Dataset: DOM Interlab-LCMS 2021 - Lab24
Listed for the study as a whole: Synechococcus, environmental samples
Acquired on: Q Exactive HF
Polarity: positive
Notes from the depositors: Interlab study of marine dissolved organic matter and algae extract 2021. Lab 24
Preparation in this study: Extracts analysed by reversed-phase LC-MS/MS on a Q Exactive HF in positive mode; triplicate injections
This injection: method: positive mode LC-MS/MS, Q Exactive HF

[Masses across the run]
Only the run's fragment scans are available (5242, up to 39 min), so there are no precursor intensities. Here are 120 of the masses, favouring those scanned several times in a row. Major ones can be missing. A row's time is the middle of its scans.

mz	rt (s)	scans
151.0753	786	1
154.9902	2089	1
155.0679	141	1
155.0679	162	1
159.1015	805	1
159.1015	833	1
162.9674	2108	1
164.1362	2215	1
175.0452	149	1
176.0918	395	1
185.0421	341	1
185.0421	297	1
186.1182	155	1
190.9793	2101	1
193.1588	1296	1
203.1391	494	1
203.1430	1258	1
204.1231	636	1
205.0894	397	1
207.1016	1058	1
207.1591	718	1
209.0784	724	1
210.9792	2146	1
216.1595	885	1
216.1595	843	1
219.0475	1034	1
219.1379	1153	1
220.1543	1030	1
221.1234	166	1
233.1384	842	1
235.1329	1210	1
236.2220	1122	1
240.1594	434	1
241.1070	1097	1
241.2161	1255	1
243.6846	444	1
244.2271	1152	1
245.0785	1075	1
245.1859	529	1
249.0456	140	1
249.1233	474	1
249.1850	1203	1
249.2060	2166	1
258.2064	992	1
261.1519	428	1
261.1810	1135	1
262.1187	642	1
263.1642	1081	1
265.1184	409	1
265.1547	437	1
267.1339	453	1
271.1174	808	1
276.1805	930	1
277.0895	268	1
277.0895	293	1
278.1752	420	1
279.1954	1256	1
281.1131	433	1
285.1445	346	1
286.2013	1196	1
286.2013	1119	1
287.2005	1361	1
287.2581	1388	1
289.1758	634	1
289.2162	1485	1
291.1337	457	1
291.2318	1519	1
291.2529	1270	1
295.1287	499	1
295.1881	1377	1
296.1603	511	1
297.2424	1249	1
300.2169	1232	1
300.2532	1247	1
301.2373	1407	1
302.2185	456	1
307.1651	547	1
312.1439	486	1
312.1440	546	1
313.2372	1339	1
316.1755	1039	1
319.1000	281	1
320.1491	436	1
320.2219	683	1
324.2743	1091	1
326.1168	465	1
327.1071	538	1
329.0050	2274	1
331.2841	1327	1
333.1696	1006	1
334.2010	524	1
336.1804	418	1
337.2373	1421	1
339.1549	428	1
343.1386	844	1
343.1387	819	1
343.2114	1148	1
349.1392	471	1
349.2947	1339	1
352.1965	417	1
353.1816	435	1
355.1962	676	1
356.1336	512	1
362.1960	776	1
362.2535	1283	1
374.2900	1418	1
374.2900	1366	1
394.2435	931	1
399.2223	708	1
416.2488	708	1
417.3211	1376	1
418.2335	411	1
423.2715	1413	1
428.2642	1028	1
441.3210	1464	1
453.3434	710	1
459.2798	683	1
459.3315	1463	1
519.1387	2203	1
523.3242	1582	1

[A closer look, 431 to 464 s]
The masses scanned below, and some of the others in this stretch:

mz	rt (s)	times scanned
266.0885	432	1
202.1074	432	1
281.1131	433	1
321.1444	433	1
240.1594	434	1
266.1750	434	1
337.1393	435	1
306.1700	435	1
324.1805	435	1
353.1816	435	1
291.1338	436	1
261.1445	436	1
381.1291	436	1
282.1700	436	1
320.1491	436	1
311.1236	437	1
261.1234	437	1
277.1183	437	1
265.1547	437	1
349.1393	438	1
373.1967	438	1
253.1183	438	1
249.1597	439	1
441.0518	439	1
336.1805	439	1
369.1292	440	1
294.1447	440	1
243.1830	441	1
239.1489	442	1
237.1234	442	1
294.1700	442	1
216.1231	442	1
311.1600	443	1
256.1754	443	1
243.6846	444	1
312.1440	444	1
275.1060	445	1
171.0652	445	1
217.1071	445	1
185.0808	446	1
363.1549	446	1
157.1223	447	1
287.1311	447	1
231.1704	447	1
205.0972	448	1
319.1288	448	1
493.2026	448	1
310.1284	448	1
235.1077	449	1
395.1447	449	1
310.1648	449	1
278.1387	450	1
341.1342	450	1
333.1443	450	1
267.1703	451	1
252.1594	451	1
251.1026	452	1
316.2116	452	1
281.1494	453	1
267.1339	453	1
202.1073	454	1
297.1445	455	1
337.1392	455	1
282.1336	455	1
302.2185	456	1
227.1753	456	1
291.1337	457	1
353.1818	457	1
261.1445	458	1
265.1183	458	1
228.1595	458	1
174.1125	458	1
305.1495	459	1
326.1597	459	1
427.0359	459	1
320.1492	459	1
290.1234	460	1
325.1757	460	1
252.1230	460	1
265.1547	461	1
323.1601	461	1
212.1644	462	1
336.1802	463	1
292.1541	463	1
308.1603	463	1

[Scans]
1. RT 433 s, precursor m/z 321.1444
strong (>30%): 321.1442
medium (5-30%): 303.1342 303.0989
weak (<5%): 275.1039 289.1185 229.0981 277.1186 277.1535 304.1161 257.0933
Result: Ion formula C16H21N2O5+; adduct and structure open. This scan alone may not settle the call. Confidence 0.96.
Annotated peaks: 321.1442 precursor; 303.1342 C16H19N2O4+; 289.1185 C15H17N2O4+; 277.1186 C14H17N2O4+; 229.0981 C13H13N2O2+

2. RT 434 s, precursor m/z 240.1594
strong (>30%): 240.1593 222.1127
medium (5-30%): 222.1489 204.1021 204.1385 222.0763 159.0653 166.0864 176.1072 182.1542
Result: Likely formula C13H21NO3 ([M+H]+, ion C13H22NO3+). Confidence 0.77.
Annotated peaks: 240.1593 precursor; 222.1489 C13H20NO2+; 204.1385 C13H18NO+; 182.1542 C11H20NO+; 176.1072 C11H14NO+; 166.0864 C9H12NO2+

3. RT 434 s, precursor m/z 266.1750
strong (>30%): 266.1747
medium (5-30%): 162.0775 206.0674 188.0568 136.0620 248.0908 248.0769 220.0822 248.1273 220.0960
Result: Best ion formula, uncertain: C15H24NO3+. This scan alone may not settle the call.

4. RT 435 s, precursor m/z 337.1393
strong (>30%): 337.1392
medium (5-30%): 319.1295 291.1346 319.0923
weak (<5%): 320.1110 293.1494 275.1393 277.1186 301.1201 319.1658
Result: Best ion formula, uncertain: C16H21N2O6+. Confidence 0.85.
Annotated peaks: 337.1392 precursor; 319.1295 C16H19N2O5+; 293.1494 C15H21N2O4+; 291.1346 C15H19N2O4+; 277.1186 C14H17N2O4+; 275.1393 C15H19N2O3+

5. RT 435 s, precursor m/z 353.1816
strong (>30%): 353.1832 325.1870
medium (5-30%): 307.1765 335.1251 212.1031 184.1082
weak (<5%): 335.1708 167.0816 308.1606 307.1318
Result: Ion formula C16H25N4O5+; adduct and structure open. Confidence 1.00.
Annotated peaks: 353.1832 precursor; 335.1708 C16H23N4O4+; 325.1870 C15H25N4O4+; 308.1606 C15H22N3O4+; 307.1765 C15H23N4O3+; 212.1031 C9H14N3O3+; 184.1082 C8H14N3O2+; 167.0816 C8H11N2O2+

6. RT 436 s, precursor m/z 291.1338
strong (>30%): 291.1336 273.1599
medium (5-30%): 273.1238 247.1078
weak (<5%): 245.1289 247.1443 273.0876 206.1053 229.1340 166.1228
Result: Ion formula C15H19N2O4+; adduct and structure open.

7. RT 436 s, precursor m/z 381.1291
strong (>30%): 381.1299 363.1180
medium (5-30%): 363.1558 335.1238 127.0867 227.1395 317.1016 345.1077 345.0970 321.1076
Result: Best ion formula, uncertain: C17H21N2O8+. Confidence 0.52.
Annotated peaks: 381.1299 precursor; 363.1180 C17H19N2O7+; 345.1077 C17H17N2O6+; 335.1238 C16H19N2O6+; 321.1076 C15H17N2O6+; 127.0867 C6H11N2O+

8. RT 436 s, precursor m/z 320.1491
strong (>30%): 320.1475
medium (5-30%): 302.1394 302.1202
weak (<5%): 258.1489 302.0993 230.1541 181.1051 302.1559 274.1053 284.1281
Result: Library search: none. No confident formula. Neutral losses: H2O to 302.1394, 2 H2O to 284.1281.

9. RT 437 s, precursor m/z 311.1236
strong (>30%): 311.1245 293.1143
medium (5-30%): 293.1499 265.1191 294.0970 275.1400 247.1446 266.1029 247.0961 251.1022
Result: Likely formula C14H18N2O6 ([M+H]+, ion C14H19N2O6+). Confidence 0.83.
Candidates for C14H18N2O6 [M+H]+, with the chance of each: NC(=O)CCC(NC(Cc1ccc(O)cc1)C(=O)O)C(=O)O, p=0.20; O=C(O)CCCCN=CC=C1C=C(C(=O)O)NC(C(=O)O)C1, p=0.07; Valine-betaxanthin, CC(C)C(N=CC=C1C=C(C(=O)O)NC(C(=O)O)C1)C(=O)O, p=0.03; other, p=0.70
Annotated peaks: 311.1245 precursor; 294.0970 C14H16NO6+; 293.1143 C14H17N2O5+; 266.1029 C13H16NO5+; 265.1191 C13H17N2O4+; 251.1022 C12H15N2O4+

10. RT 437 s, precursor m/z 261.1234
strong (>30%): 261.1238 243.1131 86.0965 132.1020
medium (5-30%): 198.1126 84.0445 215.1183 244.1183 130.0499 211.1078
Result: Ion formula C14H17N2O3+; adduct and structure open. Confidence 0.99.
Annotated peaks: 261.1238 precursor; 243.1131 C14H15N2O2+; 215.1183 C13H15N2O+; 211.1078 C10H15N2O3+; 130.0499 C5H8NO3+; 86.0965 C5H12N+; 84.0445 C4H6NO+

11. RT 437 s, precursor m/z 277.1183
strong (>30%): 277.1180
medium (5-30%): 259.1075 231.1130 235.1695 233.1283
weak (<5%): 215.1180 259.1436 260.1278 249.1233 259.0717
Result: Ion formula C14H17N2O4+; adduct and structure open. Confidence 1.00.
Annotated peaks: 277.1180 precursor; 259.1075 C14H15N2O3+; 249.1233 C13H17N2O3+; 233.1283 C13H17N2O2+; 231.1130 C13H15N2O2+; 215.1180 C13H15N2O+

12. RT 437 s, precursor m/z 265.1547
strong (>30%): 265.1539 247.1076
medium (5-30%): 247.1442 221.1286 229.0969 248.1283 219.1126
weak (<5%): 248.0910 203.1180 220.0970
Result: Ion formula C14H21N2O3+; adduct and structure open. This scan alone may not settle the call.

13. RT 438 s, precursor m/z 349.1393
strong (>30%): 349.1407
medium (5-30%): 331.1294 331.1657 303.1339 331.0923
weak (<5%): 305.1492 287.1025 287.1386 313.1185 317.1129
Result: Ion formula C17H21N2O6+; adduct and structure open. Confidence 0.96.
Annotated peaks: 349.1407 precursor; 331.1294 C17H19N2O5+; 317.1129 C16H17N2O5+; 313.1185 C17H17N2O4+; 305.1492 C16H21N2O4+; 303.1339 C16H19N2O4+; 287.1386 C16H19N2O3+; 287.1025 C15H15N2O4+

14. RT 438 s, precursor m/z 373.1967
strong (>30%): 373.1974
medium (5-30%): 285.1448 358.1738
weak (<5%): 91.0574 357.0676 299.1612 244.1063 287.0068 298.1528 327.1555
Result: Best ion formula, uncertain: C17H29N2O7+. Another ion of the same compound would help confirm this. Confidence 0.55.
Annotated peaks: 373.1974 precursor; 358.1738 C16H26N2O7+•; 327.1555 C15H23N2O6+; 299.1612 C14H23N2O5+; 285.1448 C13H21N2O5+

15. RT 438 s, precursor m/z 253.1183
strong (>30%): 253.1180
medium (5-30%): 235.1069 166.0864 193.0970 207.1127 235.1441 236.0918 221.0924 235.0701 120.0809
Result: Ion formula C12H17N2O4+; adduct and structure open. Confidence 0.99.
Annotated peaks: 253.1180 precursor; 236.0918 C12H14NO4+; 221.0924 C11H13N2O3+; 207.1127 C11H15N2O2+; 193.0970 C10H13N2O2+; 166.0864 C9H12NO2+; 120.0809 C8H10N+

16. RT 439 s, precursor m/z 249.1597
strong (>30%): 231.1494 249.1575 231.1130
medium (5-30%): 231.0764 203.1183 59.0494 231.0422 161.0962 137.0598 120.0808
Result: Ion formula C14H21N2O2+; adduct and structure open. Confidence 1.00.
Annotated peaks: 249.1575 precursor; 231.1494 C14H19N2O+; 203.1183 C12H15N2O+; 161.0962 C11H13O+; 137.0598 C8H9O2+; 120.0808 C8H10N+; 59.0494 C3H7O+

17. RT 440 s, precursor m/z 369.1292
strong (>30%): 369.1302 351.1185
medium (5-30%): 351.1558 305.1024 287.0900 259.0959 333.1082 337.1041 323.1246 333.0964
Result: Ion formula C16H21N2O8+; adduct and structure open. Confidence 0.94.
Annotated peaks: 369.1302 precursor; 351.1185 C16H19N2O7+; 337.1041 C15H17N2O7+; 333.1082 C16H17N2O6+; 323.1246 C15H19N2O6+; 259.0959 C15H15O4+

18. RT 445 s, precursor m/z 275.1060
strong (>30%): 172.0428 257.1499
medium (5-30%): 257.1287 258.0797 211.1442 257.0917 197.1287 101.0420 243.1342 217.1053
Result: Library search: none. No confident formula. Neutral losses: NH3 to 258.0797.

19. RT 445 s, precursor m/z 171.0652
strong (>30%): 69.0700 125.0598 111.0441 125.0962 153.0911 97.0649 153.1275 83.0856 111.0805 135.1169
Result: Likely formula C8H10O4 ([M+H]+, ion C8H11O4+). Confidence 0.90.
Annotated peaks: 125.0598 C7H9O2+; 111.0441 C6H7O2+; 97.0649 C6H9O+; 83.0856 C6H11+; 69.0700 C5H9+

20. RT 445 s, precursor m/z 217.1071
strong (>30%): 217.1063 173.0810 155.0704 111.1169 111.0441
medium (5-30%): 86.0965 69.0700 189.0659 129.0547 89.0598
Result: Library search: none. No confident formula. By mass alone: 173.0810 C8H13O4+, 155.0704 C8H11O3+, 129.0547 C6H9O3+, 111.1169 C8H15+, 111.0441 C6H7O2+, 89.0598 C4H9O2+, 86.0965 C5H12N+, 69.0700 C5H9+.

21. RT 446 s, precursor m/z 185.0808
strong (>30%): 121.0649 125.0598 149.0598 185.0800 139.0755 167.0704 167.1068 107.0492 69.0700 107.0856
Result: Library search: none. No confident formula. Neutral losses: 2 H2O to 149.0598, CH2O2 to 139.0755, C2H4O2 to 125.0598, CH2O2 + H2O to 121.0649. By mass alone: 167.0704 C9H11O3+, 139.0755 C8H11O2+, 125.0598 C7H9O2+, 121.0649 C8H9O+, 107.0856 C8H11+, 107.0492 C7H7O+, 69.0700 C5H9+.

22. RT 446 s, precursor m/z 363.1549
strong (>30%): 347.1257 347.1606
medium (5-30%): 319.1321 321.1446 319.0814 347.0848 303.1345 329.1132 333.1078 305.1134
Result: Best ion formula, uncertain: C18H23N2O6+. This scan alone may not settle the call.

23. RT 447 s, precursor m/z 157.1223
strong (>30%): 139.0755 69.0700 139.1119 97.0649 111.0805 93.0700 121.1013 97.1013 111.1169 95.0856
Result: Likely formula C9H16O2 ([M+H]+, ion C9H17O2+). Confidence 0.98.
Annotated peaks: 139.1119 C9H15O+; 121.1013 C9H13+; 111.1169 C8H15+; 111.0805 C7H11O+; 97.1013 C7H13+; 97.0649 C6H9O+; 95.0856 C7H11+; 93.0700 C7H9+; 69.0700 C5H9+

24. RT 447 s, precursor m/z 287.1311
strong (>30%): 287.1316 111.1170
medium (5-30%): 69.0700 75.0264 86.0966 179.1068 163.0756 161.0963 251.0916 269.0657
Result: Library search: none. No confident formula. By mass alone: 111.1170 C8H15+, 86.0966 C5H12N+, 69.0700 C5H9+.

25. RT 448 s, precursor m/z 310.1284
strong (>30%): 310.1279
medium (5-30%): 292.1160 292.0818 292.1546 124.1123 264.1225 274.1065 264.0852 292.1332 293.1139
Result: Likely formula C15H19NO6 ([M+H]+, ion C15H20NO6+).

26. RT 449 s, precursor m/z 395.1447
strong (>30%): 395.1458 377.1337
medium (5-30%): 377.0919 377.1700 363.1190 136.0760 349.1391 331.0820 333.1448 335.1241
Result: Best ion formula, uncertain: C18H23N2O8+. Confidence 0.72.
Annotated peaks: 395.1458 precursor; 377.1337 C18H21N2O7+; 363.1190 C17H19N2O7+; 349.1391 C17H21N2O6+; 335.1241 C16H19N2O6+; 333.1448 C17H21N2O5+; 331.0820 C17H15O7+; 136.0760 C8H10NO+

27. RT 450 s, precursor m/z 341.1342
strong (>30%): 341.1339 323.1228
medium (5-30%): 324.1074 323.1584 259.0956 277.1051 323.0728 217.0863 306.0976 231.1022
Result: Best ion formula, uncertain: C15H21N2O7+. Another ion of the same compound would help confirm this.

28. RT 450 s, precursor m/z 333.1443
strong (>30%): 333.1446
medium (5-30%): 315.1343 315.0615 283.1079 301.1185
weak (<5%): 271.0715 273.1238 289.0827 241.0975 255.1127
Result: Likely formula C17H20N2O5 ([M+H]+, ion C17H21N2O5+). Confidence 0.74.
Annotated peaks: 333.1446 precursor; 315.1343 C17H19N2O4+; 301.1185 C16H17N2O4+; 289.0827 C14H13N2O5+; 283.1079 C16H15N2O3+; 273.1238 C15H17N2O3+; 271.0715 C14H11N2O4+; 255.1127 C15H15N2O2+; 241.0975 C14H13N2O2+

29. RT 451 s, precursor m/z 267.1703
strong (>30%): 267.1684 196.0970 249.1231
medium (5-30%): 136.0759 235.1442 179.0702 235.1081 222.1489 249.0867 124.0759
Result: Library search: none. No confident formula. Neutral losses: CH4O to 235.1442, CH3NO to 222.1489. By mass alone: 136.0759 C8H10NO+, 124.0759 C7H10NO+.

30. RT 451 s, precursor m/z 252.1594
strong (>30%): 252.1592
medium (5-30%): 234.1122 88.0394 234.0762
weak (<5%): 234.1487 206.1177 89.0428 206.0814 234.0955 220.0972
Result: Best ion formula, uncertain: C14H22NO3+.

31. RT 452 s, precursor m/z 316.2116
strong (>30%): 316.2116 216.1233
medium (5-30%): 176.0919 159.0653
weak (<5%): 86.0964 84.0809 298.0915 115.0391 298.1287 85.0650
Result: [M+H]+ of C16H29NO5; best candidate, uncertain: COC(=O)CCC(=O)OCCN1C(C)(C)CC(O)CC1(C)C. Confidence 0.63.
Candidates for C16H29NO5 [M+H]+, with the chance of each: COC(=O)CCC(=O)OCCN1C(C)(C)CC(O)CC1(C)C, p=0.63; C=C(CC(=O)OC)OOCCN1C(C)(C)CC(O)CC1(C)C, p=0.06; COC(=O)CCC(=O)OCCN1C(C)(C)CCC(O)C1(C)C, p=0.03; other, p=0.28
Annotated peaks: 316.2116 precursor; 216.1233 C10H18NO4+; 176.0919 C7H14NO4+; 159.0653 C7H11O4+; 86.0964 C5H12N+

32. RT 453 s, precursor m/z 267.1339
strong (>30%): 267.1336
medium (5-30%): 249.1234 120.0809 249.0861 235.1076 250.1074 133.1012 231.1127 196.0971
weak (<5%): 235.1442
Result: Likely formula C13H18N2O4 ([M+H]+, ion C13H19N2O4+). Confidence 0.78.
Annotated peaks: 267.1336 precursor; 250.1074 C13H16NO4+; 249.1234 C13H17N2O3+; 235.1076 C12H15N2O3+; 231.1127 C13H15N2O2+; 196.0971 C10H14NO3+; 133.1012 C10H13+; 120.0809 C8H10N+

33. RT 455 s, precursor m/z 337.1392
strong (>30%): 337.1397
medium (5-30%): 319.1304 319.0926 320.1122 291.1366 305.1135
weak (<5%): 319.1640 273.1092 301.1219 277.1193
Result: Best ion formula, uncertain: C16H21N2O6+. Confidence 0.85.
Annotated peaks: 337.1397 precursor; 320.1122 C16H18NO6+; 305.1135 C15H17N2O5+; 277.1193 C14H17N2O4+; 273.1092 C11H17N2O6+

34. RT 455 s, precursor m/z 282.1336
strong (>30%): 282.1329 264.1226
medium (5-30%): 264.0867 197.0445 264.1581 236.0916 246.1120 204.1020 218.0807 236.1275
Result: Likely formula C14H19NO5 ([M+H]+, ion C14H20NO5+). Confidence 0.86.
Annotated peaks: 282.1329 precursor; 264.1226 C14H18NO4+; 246.1120 C14H16NO3+; 236.1275 C13H18NO3+; 236.0916 C12H14NO4+; 218.0807 C12H12NO3+; 204.1020 C12H14NO2+; 197.0445 C9H9O5+

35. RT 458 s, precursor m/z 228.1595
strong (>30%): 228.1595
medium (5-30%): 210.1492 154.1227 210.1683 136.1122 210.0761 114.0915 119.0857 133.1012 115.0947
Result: Likely formula C12H21NO3 ([M+H]+, ion C12H22NO3+). Confidence 0.85.
Annotated peaks: 228.1595 precursor; 210.1492 C12H20NO2+; 154.1227 C9H16NO+; 136.1122 C9H14N+; 133.1012 C10H13+; 119.0857 C9H11+; 114.0915 C6H12NO+

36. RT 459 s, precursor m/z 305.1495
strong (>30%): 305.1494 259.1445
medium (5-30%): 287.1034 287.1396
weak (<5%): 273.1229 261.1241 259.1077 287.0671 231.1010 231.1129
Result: Ion formula C16H21N2O4+; adduct and structure open. This scan alone may not settle the call. Confidence 0.97.
Annotated peaks: 305.1494 precursor; 287.1396 C16H19N2O3+; 273.1229 C15H17N2O3+; 261.1241 C14H17N2O3+; 259.1445 C15H19N2O2+; 259.1077 C14H15N2O3+; 231.1129 C13H15N2O2+; 231.1010 C14H15O3+

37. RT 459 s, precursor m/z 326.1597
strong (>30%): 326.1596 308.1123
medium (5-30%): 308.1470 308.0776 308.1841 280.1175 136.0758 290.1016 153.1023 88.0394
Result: Best ion formula, uncertain: C16H24NO6+.

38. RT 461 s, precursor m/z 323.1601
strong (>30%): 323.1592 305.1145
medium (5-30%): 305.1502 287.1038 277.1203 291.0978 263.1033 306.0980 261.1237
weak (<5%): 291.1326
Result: Best ion formula, uncertain: C16H23N2O5+. Another ion of the same compound would help confirm this.

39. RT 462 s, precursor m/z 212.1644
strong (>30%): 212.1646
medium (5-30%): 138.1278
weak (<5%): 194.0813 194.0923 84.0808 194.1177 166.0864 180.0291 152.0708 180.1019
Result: Likely formula C12H21NO2 ([M+H]+, ion C12H22NO2+). Confidence 0.85.
Annotated peaks: 212.1646 precursor; 138.1278 C9H16N+; 84.0808 C5H10N+

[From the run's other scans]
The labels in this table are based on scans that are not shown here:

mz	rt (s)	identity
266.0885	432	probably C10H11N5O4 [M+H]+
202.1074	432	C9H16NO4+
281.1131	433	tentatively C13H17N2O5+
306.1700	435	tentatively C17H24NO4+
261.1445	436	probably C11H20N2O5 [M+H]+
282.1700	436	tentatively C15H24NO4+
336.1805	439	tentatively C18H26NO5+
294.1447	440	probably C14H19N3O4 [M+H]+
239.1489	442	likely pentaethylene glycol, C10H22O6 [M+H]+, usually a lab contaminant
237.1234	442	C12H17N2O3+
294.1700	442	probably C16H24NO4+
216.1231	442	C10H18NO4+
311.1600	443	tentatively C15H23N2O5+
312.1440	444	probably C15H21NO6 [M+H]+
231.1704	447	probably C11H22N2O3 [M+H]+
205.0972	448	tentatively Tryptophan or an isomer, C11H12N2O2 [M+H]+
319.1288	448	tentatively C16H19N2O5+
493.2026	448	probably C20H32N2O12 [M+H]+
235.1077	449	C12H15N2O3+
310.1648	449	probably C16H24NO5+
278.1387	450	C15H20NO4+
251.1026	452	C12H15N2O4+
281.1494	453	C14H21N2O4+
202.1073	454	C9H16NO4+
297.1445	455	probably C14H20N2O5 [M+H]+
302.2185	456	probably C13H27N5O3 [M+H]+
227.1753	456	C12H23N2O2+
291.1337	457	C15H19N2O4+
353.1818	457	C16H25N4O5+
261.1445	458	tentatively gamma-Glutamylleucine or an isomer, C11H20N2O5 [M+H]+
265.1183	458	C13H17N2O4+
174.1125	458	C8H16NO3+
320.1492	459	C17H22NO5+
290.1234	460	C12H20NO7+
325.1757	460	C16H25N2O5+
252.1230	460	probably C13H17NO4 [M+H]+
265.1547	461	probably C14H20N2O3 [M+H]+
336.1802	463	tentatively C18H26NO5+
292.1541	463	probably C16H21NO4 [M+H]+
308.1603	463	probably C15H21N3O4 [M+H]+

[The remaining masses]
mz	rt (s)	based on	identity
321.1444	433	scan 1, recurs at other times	probably C16H21N2O5+ (perhaps background, or a peak's tail)
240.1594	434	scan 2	probably C13H21NO3 [M+H]+
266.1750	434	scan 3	tentatively C15H24NO3+
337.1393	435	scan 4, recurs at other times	tentatively C16H21N2O6+ (perhaps background, or a peak's tail)
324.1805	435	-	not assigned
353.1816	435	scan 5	C16H25N4O5+
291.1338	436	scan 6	probably C15H19N2O4+
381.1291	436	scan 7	tentatively C17H21N2O8+
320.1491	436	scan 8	not assigned
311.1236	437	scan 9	probably C14H18N2O6 [M+H]+
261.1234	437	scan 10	C14H17N2O3+
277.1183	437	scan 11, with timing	probably [M+H-NH3]+ of the molecule that gives 294.1447 (C14H19N3O4)
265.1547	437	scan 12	probably C14H21N2O3+
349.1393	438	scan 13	C17H21N2O6+
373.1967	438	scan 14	tentatively C17H29N2O7+
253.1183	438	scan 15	C12H17N2O4+
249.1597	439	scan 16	C14H21N2O2+
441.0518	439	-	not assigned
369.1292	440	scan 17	C16H21N2O8+
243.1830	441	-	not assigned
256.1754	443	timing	probably [M+NH4]+ of the molecule that gives 239.1489 (likely pentaethylene glycol), usually a lab contaminant
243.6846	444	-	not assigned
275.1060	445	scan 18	not assigned
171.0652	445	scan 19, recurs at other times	probably C8H10O4 [M+H]+ (perhaps background, or a peak's tail)
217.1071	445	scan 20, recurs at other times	not assigned (perhaps background, or a peak's tail)
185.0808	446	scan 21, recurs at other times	not assigned (perhaps background, or a peak's tail)
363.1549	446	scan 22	tentatively C18H23N2O6+
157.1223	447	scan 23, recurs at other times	probably C9H16O2 [M+H]+ (perhaps background, or a peak's tail)
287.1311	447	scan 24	not assigned
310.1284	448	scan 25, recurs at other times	probably C15H19NO6 [M+H]+ (perhaps background, or a peak's tail)
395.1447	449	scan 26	tentatively C18H23N2O8+
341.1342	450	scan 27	tentatively C15H21N2O7+
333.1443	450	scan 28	probably C17H20N2O5 [M+H]+
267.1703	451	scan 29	not assigned
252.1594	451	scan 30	tentatively C14H22NO3+
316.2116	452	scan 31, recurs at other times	tentatively COC(=O)CCC(=O)OCCN1C(C)(C)CC(O)CC1(C)C, C16H29NO5 [M+H]+, usually a lab contaminant (perhaps background, or a peak's tail)
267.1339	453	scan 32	probably C13H18N2O4 [M+H]+
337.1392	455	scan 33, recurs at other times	tentatively C16H21N2O6+ (perhaps background, or a peak's tail)
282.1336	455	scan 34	probably C14H19NO5 [M+H]+
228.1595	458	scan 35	probably C12H21NO3 [M+H]+
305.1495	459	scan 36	probably C16H21N2O4+
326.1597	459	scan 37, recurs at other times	tentatively C16H24NO6+ (perhaps background, or a peak's tail)
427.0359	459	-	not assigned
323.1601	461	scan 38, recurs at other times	tentatively C16H23N2O5+ (perhaps background, or a peak's tail)
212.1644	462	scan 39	probably C12H21NO2 [M+H]+

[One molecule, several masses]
- At 440 s, 2 masses probably come from one molecule, C14H19N3O4: 294.1447 [M+H]+ and 277.1183 [M+H-NH3]+.
- At 442 s, 2 masses probably come from one molecule, likely pentaethylene glycol (C10H22O6), usually a lab contaminant: 239.1489 [M+H]+ and 256.1754 [M+NH4]+.